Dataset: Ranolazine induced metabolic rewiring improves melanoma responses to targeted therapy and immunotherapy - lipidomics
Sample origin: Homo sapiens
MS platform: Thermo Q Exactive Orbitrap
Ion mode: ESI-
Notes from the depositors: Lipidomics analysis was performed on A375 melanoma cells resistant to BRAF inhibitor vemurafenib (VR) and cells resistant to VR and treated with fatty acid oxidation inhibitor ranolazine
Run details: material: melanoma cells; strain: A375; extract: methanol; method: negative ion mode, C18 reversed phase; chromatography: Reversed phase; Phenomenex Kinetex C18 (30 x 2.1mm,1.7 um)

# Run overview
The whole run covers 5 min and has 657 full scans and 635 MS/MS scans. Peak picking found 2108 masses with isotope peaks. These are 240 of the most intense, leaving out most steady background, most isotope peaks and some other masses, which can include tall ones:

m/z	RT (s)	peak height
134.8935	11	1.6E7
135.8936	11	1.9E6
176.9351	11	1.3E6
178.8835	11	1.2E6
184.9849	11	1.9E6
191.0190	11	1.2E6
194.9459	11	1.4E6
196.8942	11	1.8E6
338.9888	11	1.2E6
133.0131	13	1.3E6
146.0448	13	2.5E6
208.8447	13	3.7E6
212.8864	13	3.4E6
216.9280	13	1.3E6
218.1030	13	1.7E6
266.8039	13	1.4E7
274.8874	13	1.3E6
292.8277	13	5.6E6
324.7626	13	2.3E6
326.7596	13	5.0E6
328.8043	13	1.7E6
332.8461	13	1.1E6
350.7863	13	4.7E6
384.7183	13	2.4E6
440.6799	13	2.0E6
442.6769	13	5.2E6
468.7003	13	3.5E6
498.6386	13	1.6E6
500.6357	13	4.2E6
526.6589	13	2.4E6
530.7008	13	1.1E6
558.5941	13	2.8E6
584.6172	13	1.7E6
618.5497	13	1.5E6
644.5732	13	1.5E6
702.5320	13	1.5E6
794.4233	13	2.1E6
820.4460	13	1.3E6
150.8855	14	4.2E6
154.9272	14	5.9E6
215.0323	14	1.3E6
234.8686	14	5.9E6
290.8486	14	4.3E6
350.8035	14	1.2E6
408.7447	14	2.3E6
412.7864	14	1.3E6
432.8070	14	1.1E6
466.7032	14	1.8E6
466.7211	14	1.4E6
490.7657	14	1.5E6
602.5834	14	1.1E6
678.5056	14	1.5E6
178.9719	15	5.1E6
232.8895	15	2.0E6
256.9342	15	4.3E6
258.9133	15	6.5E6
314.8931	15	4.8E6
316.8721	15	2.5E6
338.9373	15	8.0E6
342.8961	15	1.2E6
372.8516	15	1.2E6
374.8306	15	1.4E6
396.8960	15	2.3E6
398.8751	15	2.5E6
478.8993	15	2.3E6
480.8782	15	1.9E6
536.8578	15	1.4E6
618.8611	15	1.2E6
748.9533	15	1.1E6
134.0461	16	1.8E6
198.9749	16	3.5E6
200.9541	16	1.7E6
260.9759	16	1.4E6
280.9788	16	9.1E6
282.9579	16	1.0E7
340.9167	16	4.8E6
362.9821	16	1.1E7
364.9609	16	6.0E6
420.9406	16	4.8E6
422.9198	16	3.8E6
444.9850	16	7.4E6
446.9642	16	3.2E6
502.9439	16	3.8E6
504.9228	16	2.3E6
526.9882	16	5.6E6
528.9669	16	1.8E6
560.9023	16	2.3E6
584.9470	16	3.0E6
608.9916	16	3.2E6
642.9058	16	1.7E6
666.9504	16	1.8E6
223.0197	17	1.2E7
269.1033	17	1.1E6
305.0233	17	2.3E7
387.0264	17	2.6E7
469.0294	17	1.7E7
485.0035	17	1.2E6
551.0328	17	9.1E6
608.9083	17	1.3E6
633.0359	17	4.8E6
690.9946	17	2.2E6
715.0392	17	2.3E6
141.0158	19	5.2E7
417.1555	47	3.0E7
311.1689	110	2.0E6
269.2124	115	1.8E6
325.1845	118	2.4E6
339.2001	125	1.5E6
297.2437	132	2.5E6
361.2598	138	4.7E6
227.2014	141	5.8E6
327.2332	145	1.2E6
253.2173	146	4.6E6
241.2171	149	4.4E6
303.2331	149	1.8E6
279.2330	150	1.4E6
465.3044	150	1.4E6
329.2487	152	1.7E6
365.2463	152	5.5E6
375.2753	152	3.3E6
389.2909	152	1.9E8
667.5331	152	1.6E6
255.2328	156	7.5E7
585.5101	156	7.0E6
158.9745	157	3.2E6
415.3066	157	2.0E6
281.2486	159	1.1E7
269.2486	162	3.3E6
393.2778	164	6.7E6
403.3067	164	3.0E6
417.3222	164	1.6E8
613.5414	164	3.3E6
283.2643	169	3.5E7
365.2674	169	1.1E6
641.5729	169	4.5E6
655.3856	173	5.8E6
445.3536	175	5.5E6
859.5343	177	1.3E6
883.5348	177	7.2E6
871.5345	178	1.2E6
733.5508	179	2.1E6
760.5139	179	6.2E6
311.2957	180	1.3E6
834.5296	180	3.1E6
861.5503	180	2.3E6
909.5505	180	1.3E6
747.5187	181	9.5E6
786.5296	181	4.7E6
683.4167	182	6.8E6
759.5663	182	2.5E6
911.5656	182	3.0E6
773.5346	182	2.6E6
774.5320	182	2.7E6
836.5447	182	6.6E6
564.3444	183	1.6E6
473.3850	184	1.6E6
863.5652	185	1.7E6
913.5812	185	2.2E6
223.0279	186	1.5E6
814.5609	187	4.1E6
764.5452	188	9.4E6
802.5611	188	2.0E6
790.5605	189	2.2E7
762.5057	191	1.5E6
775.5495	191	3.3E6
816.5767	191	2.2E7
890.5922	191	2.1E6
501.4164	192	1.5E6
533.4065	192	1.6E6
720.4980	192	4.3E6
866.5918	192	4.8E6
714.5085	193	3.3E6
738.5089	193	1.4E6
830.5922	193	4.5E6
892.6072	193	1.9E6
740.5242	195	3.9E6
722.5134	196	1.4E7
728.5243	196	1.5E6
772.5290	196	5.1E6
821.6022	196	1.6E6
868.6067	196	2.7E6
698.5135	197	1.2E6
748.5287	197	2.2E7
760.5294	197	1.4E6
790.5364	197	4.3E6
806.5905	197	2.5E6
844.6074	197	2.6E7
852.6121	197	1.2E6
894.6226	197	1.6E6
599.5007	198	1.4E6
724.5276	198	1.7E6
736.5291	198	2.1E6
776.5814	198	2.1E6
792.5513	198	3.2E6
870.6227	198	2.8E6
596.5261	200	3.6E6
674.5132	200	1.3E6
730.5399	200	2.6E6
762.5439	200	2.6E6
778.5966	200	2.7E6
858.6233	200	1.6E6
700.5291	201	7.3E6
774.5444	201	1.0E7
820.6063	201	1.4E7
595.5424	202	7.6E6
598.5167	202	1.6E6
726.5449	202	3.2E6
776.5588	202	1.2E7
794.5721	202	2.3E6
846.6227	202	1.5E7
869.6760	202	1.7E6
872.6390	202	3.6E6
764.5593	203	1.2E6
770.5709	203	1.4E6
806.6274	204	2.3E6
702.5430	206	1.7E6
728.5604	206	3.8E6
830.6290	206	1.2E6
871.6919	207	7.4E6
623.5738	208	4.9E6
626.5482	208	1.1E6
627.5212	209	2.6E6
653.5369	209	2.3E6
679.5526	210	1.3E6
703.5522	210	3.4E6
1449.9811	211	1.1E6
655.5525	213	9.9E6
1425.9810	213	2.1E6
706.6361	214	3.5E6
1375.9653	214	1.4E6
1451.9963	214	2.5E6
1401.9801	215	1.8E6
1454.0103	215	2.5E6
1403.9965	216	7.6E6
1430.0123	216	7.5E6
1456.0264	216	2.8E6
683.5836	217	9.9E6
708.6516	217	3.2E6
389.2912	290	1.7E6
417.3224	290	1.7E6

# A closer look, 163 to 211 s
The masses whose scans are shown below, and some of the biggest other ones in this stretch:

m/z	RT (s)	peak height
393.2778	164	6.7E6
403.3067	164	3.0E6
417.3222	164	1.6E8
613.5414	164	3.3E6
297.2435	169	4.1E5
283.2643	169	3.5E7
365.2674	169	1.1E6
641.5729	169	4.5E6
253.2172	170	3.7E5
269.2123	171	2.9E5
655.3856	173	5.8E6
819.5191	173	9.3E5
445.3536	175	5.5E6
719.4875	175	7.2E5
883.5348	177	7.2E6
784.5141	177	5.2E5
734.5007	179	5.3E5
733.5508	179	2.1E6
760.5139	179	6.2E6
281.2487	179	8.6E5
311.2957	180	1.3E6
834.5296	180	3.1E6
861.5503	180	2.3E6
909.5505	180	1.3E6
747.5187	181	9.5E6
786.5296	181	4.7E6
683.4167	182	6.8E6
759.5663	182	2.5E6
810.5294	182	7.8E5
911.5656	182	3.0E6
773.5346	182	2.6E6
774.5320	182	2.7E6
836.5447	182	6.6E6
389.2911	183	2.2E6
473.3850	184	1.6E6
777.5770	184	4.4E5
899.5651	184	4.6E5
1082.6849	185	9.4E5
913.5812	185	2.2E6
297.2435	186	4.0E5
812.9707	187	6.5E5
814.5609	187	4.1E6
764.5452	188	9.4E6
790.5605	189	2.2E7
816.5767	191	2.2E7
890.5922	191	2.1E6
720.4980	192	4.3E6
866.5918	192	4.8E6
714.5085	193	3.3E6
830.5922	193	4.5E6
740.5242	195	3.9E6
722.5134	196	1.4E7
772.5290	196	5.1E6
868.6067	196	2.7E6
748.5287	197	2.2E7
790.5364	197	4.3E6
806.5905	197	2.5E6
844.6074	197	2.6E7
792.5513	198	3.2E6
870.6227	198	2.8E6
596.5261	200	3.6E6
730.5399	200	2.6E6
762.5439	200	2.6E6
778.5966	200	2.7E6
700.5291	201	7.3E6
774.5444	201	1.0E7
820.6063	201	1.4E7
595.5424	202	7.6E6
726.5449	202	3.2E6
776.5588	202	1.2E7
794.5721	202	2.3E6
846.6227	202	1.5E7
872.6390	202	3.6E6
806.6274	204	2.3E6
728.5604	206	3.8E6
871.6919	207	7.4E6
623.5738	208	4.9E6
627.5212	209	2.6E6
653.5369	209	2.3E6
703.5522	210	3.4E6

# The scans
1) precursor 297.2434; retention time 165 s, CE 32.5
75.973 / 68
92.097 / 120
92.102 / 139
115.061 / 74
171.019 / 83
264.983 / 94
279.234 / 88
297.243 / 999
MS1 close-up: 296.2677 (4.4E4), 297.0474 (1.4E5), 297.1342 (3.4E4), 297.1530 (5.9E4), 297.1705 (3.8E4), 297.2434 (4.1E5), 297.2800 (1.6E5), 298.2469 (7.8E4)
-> Likely formula C18H34O3 ([M-H]-, ion C18H33O3-). The spectrum may be mixed.

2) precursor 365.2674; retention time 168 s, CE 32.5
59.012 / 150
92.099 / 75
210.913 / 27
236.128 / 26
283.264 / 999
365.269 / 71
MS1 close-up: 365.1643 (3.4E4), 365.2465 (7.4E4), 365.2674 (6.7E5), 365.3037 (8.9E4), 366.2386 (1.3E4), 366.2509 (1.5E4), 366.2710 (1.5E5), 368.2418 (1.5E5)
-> Ion formula probably C20H38NaO4-. Another ion of the same compound would help confirm this.
Assigned peaks:
283.264 C18H35O2-
365.269 C20H38NaO4- precursor

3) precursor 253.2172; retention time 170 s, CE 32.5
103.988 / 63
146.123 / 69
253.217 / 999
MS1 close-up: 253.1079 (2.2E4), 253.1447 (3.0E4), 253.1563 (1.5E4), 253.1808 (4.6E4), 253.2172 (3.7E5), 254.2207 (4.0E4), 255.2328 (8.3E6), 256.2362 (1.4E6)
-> Ion formula probably C16H29O2-. This scan alone may not settle the call.

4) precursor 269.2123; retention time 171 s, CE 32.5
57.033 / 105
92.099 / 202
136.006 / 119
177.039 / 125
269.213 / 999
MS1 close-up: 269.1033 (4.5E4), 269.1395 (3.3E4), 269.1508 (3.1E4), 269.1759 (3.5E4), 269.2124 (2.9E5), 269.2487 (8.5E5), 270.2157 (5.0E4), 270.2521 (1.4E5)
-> Ion formula probably C16H29O3-. The spectrum may be mixed.

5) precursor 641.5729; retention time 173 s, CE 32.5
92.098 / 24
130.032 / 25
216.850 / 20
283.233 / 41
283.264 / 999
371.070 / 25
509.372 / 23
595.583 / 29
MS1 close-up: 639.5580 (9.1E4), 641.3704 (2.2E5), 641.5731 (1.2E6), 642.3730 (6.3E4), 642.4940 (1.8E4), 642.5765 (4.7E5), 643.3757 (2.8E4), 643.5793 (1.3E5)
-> Ion formula probably C39H77O6-.
Assigned peaks:
283.264 C18H35O2-

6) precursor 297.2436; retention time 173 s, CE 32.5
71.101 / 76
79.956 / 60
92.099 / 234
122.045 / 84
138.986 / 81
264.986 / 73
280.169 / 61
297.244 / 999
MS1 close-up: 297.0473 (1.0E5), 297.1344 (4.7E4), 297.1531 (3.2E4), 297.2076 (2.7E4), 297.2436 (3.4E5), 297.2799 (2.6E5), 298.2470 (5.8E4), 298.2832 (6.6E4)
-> Ion formula probably C18H33O3-. The spectrum may be mixed.

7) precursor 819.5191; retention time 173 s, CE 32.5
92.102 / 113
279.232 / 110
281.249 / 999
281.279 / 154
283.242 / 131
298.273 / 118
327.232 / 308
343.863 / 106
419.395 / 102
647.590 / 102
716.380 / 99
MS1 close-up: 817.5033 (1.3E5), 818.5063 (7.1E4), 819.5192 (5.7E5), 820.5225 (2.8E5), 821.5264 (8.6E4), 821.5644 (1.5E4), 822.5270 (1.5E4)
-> Ion formula probably C46H76O10P-.
Assigned peaks:
279.232 C18H31O2-
281.249 C18H33O2-
283.242 C21H31-
327.232 C22H31O2-

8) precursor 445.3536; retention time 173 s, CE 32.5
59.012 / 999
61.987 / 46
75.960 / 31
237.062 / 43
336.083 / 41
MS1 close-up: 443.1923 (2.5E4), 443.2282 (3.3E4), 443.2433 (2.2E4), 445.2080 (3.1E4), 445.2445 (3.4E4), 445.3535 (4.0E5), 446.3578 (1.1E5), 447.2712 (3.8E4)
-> Ion formula probably C25H49O6-.

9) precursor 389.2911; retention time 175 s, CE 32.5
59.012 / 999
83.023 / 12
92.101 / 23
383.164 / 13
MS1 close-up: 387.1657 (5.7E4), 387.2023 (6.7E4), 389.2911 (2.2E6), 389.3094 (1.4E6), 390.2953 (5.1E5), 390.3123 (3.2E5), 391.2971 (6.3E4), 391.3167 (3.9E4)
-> Ion formula probably C21H41O6-.

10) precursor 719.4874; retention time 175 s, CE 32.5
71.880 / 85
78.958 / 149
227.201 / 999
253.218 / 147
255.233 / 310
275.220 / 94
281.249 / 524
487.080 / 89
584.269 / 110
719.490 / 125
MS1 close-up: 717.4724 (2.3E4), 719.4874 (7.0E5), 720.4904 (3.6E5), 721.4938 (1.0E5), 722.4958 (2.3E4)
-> Ion formula probably C38H72O10P-.
Assigned peaks:
227.201 C14H27O2-
253.218 C16H29O2-
255.233 C16H31O2-
281.249 C18H33O2-
719.490 C38H72O10P- precursor

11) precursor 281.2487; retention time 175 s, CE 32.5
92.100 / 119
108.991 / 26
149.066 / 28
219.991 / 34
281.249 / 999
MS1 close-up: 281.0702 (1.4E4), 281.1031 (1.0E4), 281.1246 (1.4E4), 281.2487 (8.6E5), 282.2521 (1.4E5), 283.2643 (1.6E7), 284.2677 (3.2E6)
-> The ion is C18H33O2-. Possibly formed in the source.

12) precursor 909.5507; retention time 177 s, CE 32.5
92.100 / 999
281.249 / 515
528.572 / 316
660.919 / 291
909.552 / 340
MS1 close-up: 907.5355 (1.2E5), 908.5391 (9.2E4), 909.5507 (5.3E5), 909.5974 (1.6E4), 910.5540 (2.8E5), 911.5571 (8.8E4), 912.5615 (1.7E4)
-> Ion formula probably C49H82O13P-. Some main peaks are unassigned, so the spectrum may be mixed.

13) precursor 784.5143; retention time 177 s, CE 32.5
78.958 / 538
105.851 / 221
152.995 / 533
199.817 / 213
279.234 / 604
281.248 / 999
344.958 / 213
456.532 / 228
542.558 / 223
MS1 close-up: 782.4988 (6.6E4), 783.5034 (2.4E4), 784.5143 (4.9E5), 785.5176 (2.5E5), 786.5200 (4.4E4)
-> The ion is C42H75NO10P-. This scan alone may not settle the call.

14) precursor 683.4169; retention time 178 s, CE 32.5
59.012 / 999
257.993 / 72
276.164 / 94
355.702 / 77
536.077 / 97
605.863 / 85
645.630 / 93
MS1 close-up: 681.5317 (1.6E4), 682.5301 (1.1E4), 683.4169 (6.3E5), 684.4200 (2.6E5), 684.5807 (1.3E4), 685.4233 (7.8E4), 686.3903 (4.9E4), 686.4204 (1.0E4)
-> Ion formula probably C40H59O9-. This scan alone may not settle the call. Some main peaks are unassigned, so the spectrum may be mixed.

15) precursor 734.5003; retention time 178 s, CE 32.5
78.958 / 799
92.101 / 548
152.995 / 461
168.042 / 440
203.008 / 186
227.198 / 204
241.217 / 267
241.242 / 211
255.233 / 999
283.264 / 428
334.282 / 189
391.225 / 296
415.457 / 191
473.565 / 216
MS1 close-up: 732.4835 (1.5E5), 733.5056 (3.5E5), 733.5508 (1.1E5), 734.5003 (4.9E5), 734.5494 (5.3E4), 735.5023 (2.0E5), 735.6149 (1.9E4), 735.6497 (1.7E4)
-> Ion formula probably C38H73NO10P-.
Assigned peaks:
152.995 C3H6O5P-
168.042 C4H11NO4P-
203.008 C6H5NO7-•
241.217 C15H29O2-
255.233 C16H31O2-
283.264 C18H35O2-
391.225 C19H36O6P-

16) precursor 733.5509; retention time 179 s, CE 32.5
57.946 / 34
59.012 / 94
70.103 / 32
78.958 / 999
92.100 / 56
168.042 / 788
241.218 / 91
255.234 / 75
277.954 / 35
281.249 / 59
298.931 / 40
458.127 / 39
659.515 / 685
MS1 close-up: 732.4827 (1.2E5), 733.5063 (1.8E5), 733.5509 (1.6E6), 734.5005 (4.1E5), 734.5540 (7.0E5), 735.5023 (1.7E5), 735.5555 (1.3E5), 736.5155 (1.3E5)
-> The ion is C39H78N2O8P-.
Assigned peaks:
168.042 C4H11NO4P-
241.218 C15H29O2-
255.234 C16H31O2-
281.249 C18H33O2-
659.515 C36H72N2O6P-

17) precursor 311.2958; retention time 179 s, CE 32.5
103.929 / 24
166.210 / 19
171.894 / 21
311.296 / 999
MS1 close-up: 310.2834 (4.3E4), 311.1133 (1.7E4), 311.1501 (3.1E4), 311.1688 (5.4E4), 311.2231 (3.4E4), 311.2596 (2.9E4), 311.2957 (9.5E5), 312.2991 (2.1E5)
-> The ion is C20H39O2-.

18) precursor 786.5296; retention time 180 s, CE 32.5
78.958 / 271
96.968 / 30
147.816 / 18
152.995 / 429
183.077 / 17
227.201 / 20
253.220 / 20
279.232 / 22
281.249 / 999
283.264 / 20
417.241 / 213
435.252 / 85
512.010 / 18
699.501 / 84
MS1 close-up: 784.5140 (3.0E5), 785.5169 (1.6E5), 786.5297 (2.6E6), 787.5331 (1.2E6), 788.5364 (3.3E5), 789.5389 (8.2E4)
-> Lipid: PS 18:1_18:1 (C42H78NO10P, [M-H]-).
Assigned peaks:
152.995 C3H6O5P-
281.249 C18H33O2-
417.241 C21H38O6P-
435.252 C21H40O7P-

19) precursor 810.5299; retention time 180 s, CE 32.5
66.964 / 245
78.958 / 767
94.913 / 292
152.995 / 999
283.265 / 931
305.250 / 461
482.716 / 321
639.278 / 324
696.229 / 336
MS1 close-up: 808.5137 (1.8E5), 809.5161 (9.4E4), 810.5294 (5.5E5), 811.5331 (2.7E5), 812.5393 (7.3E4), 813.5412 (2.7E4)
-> Probably PS 38:4, C44H78NO10P, as [M-H]-.

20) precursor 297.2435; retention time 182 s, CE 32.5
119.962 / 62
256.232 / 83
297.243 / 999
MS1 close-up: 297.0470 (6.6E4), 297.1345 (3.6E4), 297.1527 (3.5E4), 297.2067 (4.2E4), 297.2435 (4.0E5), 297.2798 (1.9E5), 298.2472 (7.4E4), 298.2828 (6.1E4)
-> Ion formula probably C18H33O3-. This scan alone may not settle the call.

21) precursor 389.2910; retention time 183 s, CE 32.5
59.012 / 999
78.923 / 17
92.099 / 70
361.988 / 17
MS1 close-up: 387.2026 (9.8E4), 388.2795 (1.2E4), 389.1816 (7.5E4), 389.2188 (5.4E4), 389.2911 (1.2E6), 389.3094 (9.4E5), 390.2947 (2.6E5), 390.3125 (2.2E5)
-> Ion formula probably C21H41O6-.

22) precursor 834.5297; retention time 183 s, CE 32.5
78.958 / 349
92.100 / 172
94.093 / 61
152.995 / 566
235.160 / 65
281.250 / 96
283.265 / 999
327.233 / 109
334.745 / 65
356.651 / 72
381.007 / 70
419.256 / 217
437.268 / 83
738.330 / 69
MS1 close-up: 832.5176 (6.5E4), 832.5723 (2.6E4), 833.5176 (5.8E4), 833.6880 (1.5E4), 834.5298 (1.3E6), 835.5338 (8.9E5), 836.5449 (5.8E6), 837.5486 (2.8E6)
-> A weak lead: PS 40:6, C46H78NO10P, [M-H]-. The call may need more than this one scan.
Assigned peaks:
152.995 C3H6O5P-
283.265 C18H35O2-
327.233 C22H31O2-
419.256 C21H40O6P-
437.268 C21H42O7P-

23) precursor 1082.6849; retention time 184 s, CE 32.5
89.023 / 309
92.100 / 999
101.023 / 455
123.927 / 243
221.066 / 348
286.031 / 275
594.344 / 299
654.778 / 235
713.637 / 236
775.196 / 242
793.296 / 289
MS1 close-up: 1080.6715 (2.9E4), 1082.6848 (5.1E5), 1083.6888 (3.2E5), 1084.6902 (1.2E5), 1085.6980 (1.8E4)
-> Ion formula probably C54H100NO20-. Some main peaks are unassigned, so the spectrum may be mixed.

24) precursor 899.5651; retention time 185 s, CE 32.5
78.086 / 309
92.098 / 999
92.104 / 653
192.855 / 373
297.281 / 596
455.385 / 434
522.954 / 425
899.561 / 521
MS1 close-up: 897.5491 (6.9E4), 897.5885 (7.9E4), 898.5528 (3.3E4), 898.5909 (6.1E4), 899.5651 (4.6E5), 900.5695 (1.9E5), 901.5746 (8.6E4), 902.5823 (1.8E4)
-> Ion formula probably C48H84O13P-. This scan alone may not settle the call. Some main peaks are unassigned, so the spectrum may be mixed.

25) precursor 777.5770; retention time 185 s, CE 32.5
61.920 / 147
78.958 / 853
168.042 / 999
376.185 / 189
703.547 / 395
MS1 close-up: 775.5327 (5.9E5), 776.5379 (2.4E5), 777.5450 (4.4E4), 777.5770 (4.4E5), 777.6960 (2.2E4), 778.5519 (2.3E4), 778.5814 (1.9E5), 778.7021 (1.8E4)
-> Likely formula C39H79N2O7P ([M+CH3COO]-, ion C41H82N2O9P-).

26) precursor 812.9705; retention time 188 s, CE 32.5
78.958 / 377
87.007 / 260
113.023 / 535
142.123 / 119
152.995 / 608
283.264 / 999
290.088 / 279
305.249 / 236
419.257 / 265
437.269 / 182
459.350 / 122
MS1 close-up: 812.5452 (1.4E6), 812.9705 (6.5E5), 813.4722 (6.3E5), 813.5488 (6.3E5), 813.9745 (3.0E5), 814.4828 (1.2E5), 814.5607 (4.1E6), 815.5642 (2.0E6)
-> Likely multiply charged ion. Another ion of the same compound would help confirm this. The spectrum may be mixed.

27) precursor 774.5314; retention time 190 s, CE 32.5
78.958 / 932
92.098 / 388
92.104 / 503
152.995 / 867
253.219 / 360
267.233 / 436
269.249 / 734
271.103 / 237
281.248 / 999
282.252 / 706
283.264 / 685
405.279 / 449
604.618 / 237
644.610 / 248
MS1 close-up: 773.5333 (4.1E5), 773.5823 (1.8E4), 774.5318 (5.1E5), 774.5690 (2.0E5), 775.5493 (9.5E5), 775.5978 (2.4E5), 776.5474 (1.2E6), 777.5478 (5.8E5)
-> The ion is C41H77NO10P-. This scan alone may not settle the call.

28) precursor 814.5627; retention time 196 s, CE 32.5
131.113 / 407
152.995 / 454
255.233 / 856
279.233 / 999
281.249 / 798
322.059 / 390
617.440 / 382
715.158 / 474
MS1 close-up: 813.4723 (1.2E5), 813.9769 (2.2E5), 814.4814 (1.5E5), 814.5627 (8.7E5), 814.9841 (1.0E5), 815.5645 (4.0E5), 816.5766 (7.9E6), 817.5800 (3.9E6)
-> Ion formula probably C44H81NO10P-. This scan alone may not settle the call.
Assigned peaks:
152.995 C3H6O5P-
255.233 C16H31O2-
279.233 C18H31O2-
281.249 C18H33O2-
617.440 C30H66O10P-

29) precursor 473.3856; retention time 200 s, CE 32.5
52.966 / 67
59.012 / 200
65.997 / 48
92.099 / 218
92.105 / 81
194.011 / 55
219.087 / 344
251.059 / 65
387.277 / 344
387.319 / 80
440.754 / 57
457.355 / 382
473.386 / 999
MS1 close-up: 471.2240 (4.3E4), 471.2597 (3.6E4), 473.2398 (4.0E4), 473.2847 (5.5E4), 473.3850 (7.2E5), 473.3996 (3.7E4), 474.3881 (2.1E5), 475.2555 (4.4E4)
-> Ion formula probably C27H53O6-. This scan alone may not settle the call.

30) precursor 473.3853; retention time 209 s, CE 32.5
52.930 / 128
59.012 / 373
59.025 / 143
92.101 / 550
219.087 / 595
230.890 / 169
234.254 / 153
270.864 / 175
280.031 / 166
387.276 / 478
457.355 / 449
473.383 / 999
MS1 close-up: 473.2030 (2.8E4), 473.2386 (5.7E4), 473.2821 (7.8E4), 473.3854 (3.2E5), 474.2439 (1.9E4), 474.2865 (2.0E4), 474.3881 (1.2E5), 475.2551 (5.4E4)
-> Ion formula probably C27H53O6-. This scan alone may not settle the call.

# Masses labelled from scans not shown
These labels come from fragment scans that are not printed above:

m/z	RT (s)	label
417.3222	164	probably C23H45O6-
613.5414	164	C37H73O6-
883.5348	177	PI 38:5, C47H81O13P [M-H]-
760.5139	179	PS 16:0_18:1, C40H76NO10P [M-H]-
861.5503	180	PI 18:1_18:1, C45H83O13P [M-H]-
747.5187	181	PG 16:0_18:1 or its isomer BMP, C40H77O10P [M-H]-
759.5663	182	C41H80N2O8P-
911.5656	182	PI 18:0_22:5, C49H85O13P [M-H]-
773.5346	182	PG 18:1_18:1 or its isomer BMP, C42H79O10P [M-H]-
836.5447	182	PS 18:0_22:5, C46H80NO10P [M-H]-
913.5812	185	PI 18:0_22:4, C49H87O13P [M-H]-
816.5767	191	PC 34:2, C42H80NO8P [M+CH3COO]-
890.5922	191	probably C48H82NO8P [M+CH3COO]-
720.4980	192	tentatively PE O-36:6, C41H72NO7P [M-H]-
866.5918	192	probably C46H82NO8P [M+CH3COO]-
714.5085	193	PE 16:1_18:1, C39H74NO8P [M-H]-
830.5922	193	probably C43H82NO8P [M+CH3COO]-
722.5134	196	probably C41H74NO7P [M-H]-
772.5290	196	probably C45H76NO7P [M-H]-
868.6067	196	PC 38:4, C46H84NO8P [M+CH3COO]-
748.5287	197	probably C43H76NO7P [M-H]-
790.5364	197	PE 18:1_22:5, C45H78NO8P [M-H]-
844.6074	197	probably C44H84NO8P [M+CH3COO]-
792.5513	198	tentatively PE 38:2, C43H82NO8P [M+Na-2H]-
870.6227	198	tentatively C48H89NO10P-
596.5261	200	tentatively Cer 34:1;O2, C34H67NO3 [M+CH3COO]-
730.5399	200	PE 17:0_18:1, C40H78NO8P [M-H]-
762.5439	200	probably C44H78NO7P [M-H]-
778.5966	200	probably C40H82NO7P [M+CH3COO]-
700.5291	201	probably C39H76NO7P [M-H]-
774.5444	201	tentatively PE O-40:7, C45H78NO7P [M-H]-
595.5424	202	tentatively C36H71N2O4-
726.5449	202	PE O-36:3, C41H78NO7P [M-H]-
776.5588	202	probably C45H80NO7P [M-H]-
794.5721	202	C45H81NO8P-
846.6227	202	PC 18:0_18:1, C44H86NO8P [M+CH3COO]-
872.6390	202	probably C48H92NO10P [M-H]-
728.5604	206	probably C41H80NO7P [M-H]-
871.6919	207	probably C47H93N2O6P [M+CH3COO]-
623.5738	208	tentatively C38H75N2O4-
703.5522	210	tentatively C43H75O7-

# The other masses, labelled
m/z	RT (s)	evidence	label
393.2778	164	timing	probably [M+Cl]- of the molecule that gives 417.3222 (C21H42O4)
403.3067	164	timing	probably [M+HCOO]- of the molecule that gives 417.3222 (C21H42O4)
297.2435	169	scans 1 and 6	probably C18H34O3 [M-H]- (the spectrum may be mixed)
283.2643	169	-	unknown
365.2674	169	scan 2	tentatively C20H38NaO4-
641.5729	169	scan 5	tentatively C39H77O6-
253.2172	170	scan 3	tentatively C16H29O2-
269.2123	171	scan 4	tentatively C16H29O3- (the spectrum may be mixed)
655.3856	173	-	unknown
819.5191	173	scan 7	tentatively C46H76O10P-
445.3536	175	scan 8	tentatively C25H49O6-
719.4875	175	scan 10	tentatively C38H72O10P-
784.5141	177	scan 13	probably C42H75NO10P-
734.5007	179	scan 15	tentatively C38H73NO10P-
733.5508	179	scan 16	C39H78N2O8P-
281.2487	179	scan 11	probably C18H33O2-
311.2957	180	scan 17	probably C20H39O2-
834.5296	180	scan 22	tentatively PS 40:6, C46H78NO10P [M-H]-
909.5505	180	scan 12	tentatively C49H82O13P- (the spectrum may be mixed)
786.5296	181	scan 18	PS 18:1_18:1, C42H78NO10P [M-H]-
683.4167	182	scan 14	tentatively C40H59O9- (the spectrum may be mixed)
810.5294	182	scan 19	likely PS 38:4, C44H78NO10P [M-H]-
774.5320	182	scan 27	probably C41H77NO10P-
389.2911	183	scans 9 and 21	tentatively C21H41O6-
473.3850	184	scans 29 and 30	tentatively C27H53O6-
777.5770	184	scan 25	probably C39H79N2O7P [M+CH3COO]-
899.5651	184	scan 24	tentatively C48H84O13P- (the spectrum may be mixed)
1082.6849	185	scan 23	tentatively C54H100NO20- (the spectrum may be mixed)
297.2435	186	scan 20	tentatively C18H33O3-
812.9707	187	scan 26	probably a multiply charged ion
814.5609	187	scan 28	tentatively C44H81NO10P-
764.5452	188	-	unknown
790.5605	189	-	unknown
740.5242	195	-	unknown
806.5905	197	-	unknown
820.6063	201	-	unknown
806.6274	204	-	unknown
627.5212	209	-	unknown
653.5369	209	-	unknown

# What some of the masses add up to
- At 164 s, 3 masses probably come from one molecule, C21H42O4: 417.3222 [M+CH3COO]-, 403.3067 [M+HCOO]- and 393.2778 [M+Cl]-.